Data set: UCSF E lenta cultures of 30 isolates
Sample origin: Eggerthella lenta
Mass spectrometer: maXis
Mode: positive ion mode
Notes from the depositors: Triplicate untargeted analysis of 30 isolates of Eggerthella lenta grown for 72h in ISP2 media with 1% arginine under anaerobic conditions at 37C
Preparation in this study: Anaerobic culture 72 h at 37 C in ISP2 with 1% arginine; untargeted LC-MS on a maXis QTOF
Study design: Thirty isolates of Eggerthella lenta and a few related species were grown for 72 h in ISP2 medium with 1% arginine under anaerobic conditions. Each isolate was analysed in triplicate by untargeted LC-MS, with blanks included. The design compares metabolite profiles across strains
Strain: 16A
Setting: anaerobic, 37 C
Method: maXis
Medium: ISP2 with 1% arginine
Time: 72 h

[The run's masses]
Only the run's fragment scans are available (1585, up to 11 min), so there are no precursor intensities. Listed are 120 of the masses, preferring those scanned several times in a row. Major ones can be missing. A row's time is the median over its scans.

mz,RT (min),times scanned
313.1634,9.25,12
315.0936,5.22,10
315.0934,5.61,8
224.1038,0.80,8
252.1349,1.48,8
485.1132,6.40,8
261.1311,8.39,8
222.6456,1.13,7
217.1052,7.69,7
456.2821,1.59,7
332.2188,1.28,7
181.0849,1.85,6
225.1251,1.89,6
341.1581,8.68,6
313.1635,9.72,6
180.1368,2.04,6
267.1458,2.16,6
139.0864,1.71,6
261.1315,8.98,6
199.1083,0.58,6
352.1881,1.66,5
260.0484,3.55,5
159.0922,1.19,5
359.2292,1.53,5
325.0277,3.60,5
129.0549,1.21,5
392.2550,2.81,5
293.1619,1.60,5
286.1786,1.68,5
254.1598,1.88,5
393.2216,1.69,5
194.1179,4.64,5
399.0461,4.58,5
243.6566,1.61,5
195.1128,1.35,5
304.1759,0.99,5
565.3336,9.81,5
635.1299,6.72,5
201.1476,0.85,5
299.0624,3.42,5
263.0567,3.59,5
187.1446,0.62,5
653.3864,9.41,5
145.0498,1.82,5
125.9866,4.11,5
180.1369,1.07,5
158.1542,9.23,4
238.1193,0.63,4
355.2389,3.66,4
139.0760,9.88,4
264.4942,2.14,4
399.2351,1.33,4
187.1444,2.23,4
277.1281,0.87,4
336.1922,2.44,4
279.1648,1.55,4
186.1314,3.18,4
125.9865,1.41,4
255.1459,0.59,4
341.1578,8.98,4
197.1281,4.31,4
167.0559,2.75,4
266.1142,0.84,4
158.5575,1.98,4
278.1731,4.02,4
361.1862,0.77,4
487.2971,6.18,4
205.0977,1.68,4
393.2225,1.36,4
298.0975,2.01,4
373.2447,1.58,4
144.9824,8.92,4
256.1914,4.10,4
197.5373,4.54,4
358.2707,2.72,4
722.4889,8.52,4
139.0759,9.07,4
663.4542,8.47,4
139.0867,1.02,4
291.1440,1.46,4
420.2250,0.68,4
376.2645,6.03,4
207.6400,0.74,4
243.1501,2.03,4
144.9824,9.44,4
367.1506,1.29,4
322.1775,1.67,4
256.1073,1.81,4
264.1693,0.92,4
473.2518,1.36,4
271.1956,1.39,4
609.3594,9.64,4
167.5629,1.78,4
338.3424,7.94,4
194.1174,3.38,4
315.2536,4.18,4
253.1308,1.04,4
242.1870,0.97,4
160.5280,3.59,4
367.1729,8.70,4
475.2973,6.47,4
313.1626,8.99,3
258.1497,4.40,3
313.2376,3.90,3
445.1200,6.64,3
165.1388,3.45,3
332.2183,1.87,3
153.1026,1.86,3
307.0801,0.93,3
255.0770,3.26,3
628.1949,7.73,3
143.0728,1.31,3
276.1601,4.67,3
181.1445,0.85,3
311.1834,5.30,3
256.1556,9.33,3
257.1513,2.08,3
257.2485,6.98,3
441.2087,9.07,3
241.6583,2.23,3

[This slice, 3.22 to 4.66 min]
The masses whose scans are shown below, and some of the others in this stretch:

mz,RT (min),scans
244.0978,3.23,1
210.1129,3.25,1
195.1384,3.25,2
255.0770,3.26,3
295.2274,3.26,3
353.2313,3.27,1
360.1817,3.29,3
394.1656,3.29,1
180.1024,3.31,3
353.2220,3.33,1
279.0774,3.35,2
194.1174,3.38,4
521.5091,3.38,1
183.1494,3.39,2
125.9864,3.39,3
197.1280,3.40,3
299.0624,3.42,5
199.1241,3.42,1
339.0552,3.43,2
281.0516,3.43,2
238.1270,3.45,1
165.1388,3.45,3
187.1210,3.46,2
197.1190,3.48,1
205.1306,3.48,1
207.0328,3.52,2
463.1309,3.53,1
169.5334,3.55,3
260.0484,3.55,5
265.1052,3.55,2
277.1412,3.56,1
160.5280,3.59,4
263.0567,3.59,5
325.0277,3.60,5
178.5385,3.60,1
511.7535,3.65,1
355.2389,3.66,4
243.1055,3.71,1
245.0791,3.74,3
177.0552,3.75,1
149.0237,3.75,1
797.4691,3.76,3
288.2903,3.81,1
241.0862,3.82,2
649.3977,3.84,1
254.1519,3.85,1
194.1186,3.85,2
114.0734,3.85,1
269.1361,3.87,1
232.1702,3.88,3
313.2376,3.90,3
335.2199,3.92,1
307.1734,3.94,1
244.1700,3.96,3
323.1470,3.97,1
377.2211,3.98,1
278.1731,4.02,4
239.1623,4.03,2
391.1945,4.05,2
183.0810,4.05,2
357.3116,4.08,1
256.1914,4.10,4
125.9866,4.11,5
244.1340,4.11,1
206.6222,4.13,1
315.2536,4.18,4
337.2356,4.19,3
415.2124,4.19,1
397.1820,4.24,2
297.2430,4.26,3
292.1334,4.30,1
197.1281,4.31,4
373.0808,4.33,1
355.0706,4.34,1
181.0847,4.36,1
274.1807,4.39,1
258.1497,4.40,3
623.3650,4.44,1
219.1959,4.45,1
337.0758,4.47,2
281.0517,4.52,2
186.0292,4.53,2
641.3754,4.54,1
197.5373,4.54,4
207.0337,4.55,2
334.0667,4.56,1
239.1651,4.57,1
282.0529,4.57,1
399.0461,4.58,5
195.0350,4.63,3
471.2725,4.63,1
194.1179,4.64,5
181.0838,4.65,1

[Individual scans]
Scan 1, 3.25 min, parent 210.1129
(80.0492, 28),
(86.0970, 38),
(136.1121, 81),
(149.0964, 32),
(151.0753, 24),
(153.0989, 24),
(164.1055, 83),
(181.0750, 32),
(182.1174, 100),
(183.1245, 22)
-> Likely formula C11H15NO3 ([M+H]+, ion C11H16NO3+).

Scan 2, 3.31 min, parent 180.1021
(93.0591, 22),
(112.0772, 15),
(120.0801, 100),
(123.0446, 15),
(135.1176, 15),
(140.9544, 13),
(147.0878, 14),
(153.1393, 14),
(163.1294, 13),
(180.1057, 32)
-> Likely formula C10H13NO2 ([M+H]+, ion C10H14NO2+).

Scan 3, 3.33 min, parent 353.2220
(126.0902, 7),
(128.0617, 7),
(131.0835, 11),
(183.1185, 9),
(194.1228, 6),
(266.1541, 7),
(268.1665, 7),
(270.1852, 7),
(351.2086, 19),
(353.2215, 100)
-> Ion formula probably C22H29N2O2+. This scan alone may not settle the call.

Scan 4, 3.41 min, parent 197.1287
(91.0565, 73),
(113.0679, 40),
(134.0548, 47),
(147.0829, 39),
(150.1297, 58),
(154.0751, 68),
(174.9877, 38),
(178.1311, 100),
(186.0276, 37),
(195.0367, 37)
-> Not annotated.

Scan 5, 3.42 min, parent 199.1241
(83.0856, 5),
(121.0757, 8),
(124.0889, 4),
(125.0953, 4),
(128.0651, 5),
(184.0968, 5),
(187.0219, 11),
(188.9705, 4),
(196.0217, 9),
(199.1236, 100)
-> Ion formula probably C13H15N2+. This scan alone may not settle the call.

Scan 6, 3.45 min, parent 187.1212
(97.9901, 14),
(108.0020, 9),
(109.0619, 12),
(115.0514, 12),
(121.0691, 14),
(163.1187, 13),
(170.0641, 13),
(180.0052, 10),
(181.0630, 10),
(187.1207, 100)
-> Ion formula probably C10H16N2Na+. Another ion of the same compound would help confirm this.

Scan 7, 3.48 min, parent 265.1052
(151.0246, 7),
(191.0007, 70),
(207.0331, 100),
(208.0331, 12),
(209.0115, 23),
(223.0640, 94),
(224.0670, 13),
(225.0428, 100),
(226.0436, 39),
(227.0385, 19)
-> Likely siloxane background ion.

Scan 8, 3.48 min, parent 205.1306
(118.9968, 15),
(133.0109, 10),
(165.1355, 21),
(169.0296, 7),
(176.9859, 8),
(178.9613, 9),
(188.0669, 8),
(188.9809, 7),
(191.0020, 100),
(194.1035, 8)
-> Ion formula probably C10H18N2NaO+. Another ion of the same compound would help confirm this. Much of the strong signal is not assigned to this ion.

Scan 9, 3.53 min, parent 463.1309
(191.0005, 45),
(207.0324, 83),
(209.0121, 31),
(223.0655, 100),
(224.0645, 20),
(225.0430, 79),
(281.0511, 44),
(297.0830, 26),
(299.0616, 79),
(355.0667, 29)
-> No confident match or formula.

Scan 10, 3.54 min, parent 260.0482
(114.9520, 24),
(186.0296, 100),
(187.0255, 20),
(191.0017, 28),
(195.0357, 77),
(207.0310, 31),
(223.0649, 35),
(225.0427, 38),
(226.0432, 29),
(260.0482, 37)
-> Likely metal adduct ion.

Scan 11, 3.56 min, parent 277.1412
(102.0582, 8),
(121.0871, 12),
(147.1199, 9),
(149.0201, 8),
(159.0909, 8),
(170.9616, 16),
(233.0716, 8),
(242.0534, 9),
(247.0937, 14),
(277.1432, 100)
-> Ion formula probably C14H22NaO4+. Another ion of the same compound would help confirm this.

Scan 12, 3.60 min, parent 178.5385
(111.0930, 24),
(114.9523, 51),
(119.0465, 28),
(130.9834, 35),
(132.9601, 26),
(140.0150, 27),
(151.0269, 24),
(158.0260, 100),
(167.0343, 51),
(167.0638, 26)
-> No confident match or formula.

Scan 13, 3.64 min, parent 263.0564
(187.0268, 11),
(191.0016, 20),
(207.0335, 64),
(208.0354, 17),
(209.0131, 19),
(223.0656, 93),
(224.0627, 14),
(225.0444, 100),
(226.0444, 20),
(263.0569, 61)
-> Likely siloxane background ion.

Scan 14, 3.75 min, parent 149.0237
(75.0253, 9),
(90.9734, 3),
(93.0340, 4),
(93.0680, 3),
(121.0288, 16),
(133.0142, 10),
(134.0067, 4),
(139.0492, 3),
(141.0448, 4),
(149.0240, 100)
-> Composition C8H5O3+; not identified further.

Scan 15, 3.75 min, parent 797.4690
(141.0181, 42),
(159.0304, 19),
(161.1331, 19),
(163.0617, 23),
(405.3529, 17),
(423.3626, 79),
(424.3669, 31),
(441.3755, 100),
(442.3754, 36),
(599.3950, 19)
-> Tentatively Soyasaponin III, CC1(C)CC(O)C2(C)CCC3(C)C(=CCC4C5(C)CCC(OC6OC(C(=O)O)C(O)C(O)C6OC6OC(CO)C(O)C(O)C6O)C(C)(CO)C5CCC43C)C2C1 or a related isomer (C42H68O14, [M+H]+). Class: Prenol lipids.

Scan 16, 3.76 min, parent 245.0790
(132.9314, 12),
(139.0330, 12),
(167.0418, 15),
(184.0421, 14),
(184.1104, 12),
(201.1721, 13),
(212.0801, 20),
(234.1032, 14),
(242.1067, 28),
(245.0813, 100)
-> No annotation.

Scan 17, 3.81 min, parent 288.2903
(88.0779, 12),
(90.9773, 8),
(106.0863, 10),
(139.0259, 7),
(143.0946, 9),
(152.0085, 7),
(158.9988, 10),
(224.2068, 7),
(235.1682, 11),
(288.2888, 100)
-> Ion formula probably C17H38NO2+.

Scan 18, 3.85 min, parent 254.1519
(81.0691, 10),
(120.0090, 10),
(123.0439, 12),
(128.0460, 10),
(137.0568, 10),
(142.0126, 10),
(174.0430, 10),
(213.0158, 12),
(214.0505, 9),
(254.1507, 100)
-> Composition C15H21NNaO+; not identified further. Another ion of the same compound would help confirm this.

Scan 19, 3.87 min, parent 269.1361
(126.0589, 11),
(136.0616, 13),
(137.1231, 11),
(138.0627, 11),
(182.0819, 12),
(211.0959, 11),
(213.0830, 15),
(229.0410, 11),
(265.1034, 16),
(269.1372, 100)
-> Not annotated.

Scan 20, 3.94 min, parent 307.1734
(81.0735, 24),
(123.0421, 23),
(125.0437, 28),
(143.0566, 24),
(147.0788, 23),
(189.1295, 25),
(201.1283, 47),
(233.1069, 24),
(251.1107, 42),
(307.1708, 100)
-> Mass differences fit C4H8 to 251.1107.

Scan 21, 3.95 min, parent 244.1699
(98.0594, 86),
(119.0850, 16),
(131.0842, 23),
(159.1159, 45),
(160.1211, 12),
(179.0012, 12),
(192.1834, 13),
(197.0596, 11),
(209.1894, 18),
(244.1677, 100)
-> Fragments with one fitting formula: 119.0850 C9H11+.

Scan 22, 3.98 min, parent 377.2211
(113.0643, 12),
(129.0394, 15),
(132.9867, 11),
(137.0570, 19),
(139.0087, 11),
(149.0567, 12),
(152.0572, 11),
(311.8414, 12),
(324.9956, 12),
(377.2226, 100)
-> Ion formula probably C22H30N2NaO2+. Another ion of the same compound would help confirm this.

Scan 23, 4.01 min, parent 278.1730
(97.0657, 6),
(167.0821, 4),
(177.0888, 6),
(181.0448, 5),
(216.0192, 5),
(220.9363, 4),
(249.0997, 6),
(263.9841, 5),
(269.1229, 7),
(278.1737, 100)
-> Ion formula probably C14H25NNaO3+. Another ion of the same compound would help confirm this.

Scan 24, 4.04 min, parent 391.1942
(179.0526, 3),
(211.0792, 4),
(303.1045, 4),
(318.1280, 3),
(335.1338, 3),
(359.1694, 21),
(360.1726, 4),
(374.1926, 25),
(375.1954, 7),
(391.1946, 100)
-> Mass differences fit CH4O to 359.1694.

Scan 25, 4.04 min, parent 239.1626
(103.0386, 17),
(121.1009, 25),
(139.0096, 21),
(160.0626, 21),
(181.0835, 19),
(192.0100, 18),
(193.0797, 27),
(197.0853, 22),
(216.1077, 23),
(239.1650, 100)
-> Fragments with one fitting formula: 121.1009 C9H13+, 103.0386 C4H7O3+.

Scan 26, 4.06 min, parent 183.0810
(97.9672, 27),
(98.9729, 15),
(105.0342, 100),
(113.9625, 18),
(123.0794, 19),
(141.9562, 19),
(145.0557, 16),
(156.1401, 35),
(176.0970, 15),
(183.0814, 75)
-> [M+H]+ of C13H10O; best candidate, uncertain: Benzophenone, O=C(c1ccccc1)c1ccccc1. Much of the strong signal is not assigned to this ion.

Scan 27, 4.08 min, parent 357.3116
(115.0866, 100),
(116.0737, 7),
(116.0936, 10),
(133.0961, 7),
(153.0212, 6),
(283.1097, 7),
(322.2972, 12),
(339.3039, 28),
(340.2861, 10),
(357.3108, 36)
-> Likely 2,5-diaminopentanoic acid pentadecanoic acid, CCCCCCCCCCCCCCC(=O)NC(CCCN)C(=O)O or a close isomer (C20H40N2O3, [M+H]+). Class: Carboxylic acids and derivatives.
Structure candidates for C20H40N2O3 [M+H]+, most likely first:
  0.11 2,5-diaminopentanoic acid pentadecanoic acid, CCCCCCCCCCCCCCC(=O)NC(CCCN)C(=O)O
  0.89 none of these

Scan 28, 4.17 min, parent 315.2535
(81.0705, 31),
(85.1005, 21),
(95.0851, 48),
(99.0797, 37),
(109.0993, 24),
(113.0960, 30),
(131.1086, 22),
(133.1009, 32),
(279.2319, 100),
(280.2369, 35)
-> Likely formula C18H34O4 ([M+H]+, ion C18H35O4+).

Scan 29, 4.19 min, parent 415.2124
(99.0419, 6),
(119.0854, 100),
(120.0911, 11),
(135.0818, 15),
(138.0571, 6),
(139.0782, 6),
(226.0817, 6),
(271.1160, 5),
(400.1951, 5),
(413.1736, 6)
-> Likely formula C24H30O6 ([M+H]+, ion C24H31O6+).
Structure candidates for C24H30O6 [M+H]+, most likely first:
  0.14 Austinoneol, C=C1C2(C)CC3=C(C)C4(C=CC(=O)OC4(C)C)CCC3(C)C1(C(=O)OC)C(=O)C2O
  0.03 Dimethyldibenzylidene sorbitol, Cc1ccc(C2OC3COC(c4ccc(C)c(C)c4)OC3C(C(O)CO)O2)cc1C
  0.83 none of these

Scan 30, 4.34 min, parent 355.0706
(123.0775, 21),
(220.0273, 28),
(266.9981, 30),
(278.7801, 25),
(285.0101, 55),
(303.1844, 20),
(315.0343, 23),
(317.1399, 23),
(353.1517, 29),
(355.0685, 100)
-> Likely siloxane background ion. This scan alone may not settle the call.

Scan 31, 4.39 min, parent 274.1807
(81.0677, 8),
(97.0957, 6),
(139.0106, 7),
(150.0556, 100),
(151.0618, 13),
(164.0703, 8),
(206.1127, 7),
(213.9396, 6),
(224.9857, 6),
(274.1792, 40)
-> Likely formula C17H23NO2 ([M+H]+, ion C17H24NO2+).
Structure candidates for C17H23NO2 [M+H]+, most likely first:
  0.14 7-Hydroxylbenzastatin J, CC(C)=CCCC(C)=CCc1cc(C(=O)O)ccc1N
  0.86 none of these

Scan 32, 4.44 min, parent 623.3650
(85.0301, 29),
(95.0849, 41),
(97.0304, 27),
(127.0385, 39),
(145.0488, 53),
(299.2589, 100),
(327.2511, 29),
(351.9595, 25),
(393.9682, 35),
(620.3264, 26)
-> Ion formula probably C30H55O13+.

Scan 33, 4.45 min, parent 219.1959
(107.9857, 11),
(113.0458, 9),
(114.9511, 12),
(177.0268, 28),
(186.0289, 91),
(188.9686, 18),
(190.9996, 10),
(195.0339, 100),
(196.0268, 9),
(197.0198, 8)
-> Ion formula probably C12H27O3+. Another ion of the same compound would help confirm this. Much of the strong signal is not assigned to this ion.

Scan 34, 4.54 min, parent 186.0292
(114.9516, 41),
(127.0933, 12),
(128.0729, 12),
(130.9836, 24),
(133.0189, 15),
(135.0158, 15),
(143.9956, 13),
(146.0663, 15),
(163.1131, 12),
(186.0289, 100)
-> Unassigned.

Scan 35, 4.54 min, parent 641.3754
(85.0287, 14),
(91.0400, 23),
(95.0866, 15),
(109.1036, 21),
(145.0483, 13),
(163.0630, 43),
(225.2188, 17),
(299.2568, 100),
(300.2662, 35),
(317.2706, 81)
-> Ion formula probably C30H57O14+.

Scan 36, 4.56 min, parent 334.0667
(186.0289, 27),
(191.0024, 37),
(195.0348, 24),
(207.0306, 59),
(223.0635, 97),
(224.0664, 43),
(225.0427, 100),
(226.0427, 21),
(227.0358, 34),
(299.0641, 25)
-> Not annotated.

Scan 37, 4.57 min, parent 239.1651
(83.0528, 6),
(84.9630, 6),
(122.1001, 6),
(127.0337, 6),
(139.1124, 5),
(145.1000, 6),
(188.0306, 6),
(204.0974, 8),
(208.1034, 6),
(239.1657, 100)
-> Ion formula probably C14H23O3+. This scan alone may not settle the call.

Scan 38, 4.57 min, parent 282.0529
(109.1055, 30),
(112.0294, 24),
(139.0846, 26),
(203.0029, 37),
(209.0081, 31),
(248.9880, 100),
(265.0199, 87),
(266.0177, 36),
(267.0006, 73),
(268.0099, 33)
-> Not annotated.

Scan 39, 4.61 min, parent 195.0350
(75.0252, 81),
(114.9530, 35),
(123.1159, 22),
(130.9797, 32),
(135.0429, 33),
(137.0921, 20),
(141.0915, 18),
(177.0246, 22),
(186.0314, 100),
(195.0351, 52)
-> Mass differences fit H2O to 177.0246.

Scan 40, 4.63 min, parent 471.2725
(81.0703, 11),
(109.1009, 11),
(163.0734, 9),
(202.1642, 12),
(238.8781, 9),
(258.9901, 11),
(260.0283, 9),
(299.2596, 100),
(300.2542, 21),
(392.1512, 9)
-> Probably LPG 15:0, C21H43O9P, as [M+H]+. This scan alone may not settle the call.

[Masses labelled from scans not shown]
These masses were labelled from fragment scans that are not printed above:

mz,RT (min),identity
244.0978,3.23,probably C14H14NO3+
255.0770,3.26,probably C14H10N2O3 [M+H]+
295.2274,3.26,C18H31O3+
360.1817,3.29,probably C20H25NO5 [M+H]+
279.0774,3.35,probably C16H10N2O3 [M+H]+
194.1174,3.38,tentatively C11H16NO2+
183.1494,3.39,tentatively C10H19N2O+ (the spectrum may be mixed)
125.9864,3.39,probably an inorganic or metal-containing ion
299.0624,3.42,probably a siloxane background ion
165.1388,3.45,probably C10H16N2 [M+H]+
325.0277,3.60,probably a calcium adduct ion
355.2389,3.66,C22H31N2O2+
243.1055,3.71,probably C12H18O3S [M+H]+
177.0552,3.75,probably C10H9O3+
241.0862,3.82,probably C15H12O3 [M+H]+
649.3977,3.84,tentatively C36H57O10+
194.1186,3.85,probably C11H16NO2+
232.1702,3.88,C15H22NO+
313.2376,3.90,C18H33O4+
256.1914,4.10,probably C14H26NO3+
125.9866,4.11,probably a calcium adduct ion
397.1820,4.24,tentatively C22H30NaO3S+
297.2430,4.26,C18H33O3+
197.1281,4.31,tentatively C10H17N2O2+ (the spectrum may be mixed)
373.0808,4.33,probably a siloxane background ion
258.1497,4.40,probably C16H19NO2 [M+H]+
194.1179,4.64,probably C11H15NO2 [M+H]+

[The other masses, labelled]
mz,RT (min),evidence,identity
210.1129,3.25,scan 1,probably C11H15NO3 [M+H]+
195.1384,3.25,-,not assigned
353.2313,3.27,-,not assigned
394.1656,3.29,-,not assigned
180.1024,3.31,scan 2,probably C10H13NO2 [M+H]+
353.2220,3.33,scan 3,tentatively C22H29N2O2+
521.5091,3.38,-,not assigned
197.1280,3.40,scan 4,not assigned
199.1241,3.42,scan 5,tentatively C13H15N2+
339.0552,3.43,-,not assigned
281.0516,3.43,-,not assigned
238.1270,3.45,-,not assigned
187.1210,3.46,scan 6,tentatively C10H16N2Na+
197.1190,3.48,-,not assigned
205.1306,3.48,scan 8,tentatively C10H18N2NaO+ (the spectrum may be mixed)
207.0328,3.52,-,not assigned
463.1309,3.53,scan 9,not assigned
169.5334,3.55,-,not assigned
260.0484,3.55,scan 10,probably a metal adduct ion
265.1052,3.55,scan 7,probably a siloxane background ion
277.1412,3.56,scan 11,tentatively C14H22NaO4+
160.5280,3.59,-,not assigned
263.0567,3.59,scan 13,probably a siloxane background ion
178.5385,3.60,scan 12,not assigned
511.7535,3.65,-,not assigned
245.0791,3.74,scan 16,not assigned
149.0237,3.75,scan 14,probably C8H5O3+
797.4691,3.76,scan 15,"tentatively Soyasaponin III or an isomer, C42H68O14 [M+H]+"
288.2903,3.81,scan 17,tentatively C17H38NO2+
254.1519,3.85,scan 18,probably C15H21NNaO+
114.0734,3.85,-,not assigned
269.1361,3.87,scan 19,not assigned
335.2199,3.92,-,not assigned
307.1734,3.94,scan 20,not assigned
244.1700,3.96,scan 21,not assigned
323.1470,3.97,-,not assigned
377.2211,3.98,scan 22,tentatively C22H30N2NaO2+
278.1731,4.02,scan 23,tentatively C14H25NNaO3+
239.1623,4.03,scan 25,not assigned
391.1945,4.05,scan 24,not assigned
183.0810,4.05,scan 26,"tentatively Benzophenone, C13H10O [M+H]+ (the spectrum may be mixed), usually a lab contaminant"
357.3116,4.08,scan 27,"likely 2,5-diaminopentanoic acid pentadecanoic acid or an isomer, C20H40N2O3 [M+H]+"
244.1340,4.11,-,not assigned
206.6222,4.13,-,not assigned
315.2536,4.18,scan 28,probably C18H34O4 [M+H]+
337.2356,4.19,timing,probably [M+Na]+ of the molecule that gives 315.2536 (C18H34O4)
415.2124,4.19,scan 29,probably C24H30O6 [M+H]+
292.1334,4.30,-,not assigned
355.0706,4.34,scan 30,probably a siloxane background ion
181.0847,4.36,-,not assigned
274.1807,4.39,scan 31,probably C17H23NO2 [M+H]+
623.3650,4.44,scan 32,tentatively C30H55O13+
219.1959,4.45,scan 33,tentatively C12H27O3+ (the spectrum may be mixed)
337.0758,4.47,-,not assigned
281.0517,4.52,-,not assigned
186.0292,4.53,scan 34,not assigned
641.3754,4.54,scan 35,tentatively C30H57O14+
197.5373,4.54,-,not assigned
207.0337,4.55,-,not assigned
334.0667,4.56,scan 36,not assigned
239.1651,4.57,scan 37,tentatively C14H23O3+
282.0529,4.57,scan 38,not assigned
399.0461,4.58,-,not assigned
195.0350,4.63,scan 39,not assigned
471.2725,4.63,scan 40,"likely LPG 15:0, C21H43O9P [M+H]+"
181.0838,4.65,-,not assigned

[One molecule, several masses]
- At 4.18 min, 2 masses probably come from one molecule, C18H34O4: 315.2536 [M+H]+ and 337.2356 [M+Na]+.